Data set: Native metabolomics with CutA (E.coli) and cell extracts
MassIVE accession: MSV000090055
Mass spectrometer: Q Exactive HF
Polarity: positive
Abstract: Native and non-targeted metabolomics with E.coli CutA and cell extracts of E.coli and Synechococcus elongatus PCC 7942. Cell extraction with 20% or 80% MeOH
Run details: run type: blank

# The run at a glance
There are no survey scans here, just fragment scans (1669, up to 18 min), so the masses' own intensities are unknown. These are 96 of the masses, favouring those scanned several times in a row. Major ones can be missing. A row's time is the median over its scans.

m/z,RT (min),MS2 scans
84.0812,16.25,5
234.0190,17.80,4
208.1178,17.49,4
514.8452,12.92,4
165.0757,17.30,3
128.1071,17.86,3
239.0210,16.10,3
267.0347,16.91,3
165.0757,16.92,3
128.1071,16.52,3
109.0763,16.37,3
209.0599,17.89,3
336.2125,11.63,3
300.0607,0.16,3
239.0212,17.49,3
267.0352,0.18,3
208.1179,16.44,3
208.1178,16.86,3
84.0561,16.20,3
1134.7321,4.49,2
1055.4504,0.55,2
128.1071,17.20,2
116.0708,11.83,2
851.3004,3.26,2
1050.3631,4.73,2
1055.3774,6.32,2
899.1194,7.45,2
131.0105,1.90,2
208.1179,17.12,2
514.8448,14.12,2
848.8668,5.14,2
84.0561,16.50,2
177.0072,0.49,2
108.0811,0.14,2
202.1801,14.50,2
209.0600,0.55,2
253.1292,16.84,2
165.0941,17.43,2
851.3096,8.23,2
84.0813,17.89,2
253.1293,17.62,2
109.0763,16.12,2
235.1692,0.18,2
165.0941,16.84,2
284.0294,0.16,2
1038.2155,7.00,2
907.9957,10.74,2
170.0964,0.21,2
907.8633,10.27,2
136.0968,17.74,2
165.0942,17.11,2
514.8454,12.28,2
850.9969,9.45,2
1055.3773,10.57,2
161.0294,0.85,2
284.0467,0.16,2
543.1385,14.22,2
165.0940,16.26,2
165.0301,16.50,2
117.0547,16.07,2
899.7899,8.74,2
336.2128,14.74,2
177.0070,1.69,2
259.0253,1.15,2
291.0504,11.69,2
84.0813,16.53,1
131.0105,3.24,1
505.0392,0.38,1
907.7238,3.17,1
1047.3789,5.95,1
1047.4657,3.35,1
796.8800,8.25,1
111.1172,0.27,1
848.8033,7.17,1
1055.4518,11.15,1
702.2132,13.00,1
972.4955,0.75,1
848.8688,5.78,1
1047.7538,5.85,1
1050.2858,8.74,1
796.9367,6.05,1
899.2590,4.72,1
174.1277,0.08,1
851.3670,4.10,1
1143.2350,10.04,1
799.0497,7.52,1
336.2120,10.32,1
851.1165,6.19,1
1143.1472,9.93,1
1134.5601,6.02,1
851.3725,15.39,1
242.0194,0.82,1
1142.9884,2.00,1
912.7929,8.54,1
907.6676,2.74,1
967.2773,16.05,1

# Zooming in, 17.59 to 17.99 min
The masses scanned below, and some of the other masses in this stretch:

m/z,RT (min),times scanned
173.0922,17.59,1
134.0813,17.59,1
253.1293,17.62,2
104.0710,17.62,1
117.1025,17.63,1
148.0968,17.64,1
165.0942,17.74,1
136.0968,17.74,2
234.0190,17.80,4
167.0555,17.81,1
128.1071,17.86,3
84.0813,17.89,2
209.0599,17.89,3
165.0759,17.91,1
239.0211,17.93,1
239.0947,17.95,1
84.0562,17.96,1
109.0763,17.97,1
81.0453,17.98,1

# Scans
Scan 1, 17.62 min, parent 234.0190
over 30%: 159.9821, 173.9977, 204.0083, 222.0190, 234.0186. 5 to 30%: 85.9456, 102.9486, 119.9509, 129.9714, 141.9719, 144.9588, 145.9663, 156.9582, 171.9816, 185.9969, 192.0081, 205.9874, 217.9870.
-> Likely inorganic or metal-containing ion.

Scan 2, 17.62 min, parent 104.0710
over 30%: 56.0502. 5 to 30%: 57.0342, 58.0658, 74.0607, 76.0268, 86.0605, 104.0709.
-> C4H10NO2+; most likely C4H9NO2 as [M+H]+. No structure assigned.
Assigned peaks: 104.0709 precursor | 86.0605 C4H8NO+ (loss of H2O) | 74.0607 C3H8NO+ (loss of CH2O) | 58.0658 C3H8N+ (loss of CH2O2) | 57.0342 C3H5O+ (loss of CH5NO) | 56.0502 C3H6N+ (loss of CH4O2)

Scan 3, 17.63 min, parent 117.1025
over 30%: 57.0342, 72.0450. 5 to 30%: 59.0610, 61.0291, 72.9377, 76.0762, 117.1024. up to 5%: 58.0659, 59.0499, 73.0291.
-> Ion formula C5H13N2O+; adduct and structure open.
Assigned peaks: 117.1024 precursor | 76.0762 C3H10NO+ (loss of C2H3N) | 72.0450 C3H6NO+ (loss of C2H7N) | 59.0610 C2H7N2+ (loss of C3H6O) | 59.0499 C3H7O+ (loss of C2H6N2) | 58.0659 C3H8N+ (loss of C2H5NO) | 57.0342 C3H5O+ (loss of C2H8N2)

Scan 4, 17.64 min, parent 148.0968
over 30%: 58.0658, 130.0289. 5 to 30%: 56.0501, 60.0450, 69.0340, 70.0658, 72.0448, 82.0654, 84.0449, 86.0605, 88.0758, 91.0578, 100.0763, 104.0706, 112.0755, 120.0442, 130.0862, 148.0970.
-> Ion formula C6H14NO3+; adduct and structure open.
Assigned peaks: 148.0970 precursor | 130.0862 C6H12NO2+ (loss of H2O) | 112.0755 C6H10NO+ (loss of 2 H2O) | 104.0706 C4H10NO2+ (loss of C2H4O) | 100.0763 C5H10NO+ (loss of CH4O2) | 88.0758 C4H10NO+ (loss of C2H4O2) | 86.0605 C4H8NO+ (loss of C2H6O2) | 84.0449 C4H6NO+ | 82.0654 C5H8N+ | 72.0448 C3H6NO+ (loss of C3H8O2) | 70.0658 C4H8N+ (loss of C2H6O3) | 69.0340 C4H5O+ | 60.0450 C2H6NO+ (loss of C4H8O2) | 58.0658 C3H8N+ (loss of C3H6O3) | 56.0501 C3H6N+ (loss of C3H8O3)

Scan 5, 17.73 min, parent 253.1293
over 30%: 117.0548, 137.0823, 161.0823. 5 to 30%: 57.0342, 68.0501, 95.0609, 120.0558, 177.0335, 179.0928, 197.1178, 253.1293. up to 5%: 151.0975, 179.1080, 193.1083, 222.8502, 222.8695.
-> Ion formula probably C11H17N4O3+.
Assigned peaks: 253.1293 precursor | 193.1083 C9H13N4O+ (loss of C2H4O2) | 179.0928 C8H11N4O+ (loss of C3H6O2) | 161.0823 C8H9N4+ (loss of C3H8O3) | 151.0975 C7H11N4+ | 137.0823 C6H9N4+ | 120.0558 C6H6N3+ | 117.0548 C5H9O3+ | 95.0609 C5H7N2+ | 68.0501 C4H6N+ | 57.0342 C3H5O+

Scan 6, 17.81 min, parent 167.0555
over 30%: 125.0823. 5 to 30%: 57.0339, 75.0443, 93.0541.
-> Ion formula probably C5H11O6+. Much of the strong signal is not assigned to this ion.

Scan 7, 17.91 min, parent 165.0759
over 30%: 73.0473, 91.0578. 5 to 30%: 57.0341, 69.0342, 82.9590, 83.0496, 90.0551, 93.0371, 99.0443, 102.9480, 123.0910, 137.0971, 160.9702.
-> C6H13O5+; most likely C6H12O5 as [M+H]+. No structure assigned. Much of the strong signal is not assigned to this ion.

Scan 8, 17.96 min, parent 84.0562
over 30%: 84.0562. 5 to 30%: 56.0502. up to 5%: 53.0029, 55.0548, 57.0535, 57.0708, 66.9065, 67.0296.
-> Losses from the precursor: NH3 to 67.0296. Low-mass fragments fit 67.0296 C3H3N2+, 56.0502 C3H6N+, 55.0548 C4H7+. Formula: undetermined. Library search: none.

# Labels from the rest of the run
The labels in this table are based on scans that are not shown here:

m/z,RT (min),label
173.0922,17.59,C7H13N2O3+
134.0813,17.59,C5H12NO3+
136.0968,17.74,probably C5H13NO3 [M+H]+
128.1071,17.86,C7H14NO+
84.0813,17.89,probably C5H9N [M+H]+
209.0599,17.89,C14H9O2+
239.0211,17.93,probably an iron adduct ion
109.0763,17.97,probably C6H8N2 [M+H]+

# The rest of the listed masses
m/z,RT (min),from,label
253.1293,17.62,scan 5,tentatively C11H17N4O3+
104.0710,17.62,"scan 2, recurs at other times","probably C4H9NO2 [M+H]+ (perhaps background, or a peak's tail)"
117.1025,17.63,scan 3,C5H13N2O+
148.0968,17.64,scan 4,C6H14NO3+
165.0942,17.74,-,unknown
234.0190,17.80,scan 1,probably an inorganic or metal-containing ion
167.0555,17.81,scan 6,tentatively C5H11O6+ (the spectrum may be mixed)
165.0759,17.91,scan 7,probably C6H12O5 [M+H]+ (the spectrum may be mixed)
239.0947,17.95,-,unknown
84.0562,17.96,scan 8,unknown
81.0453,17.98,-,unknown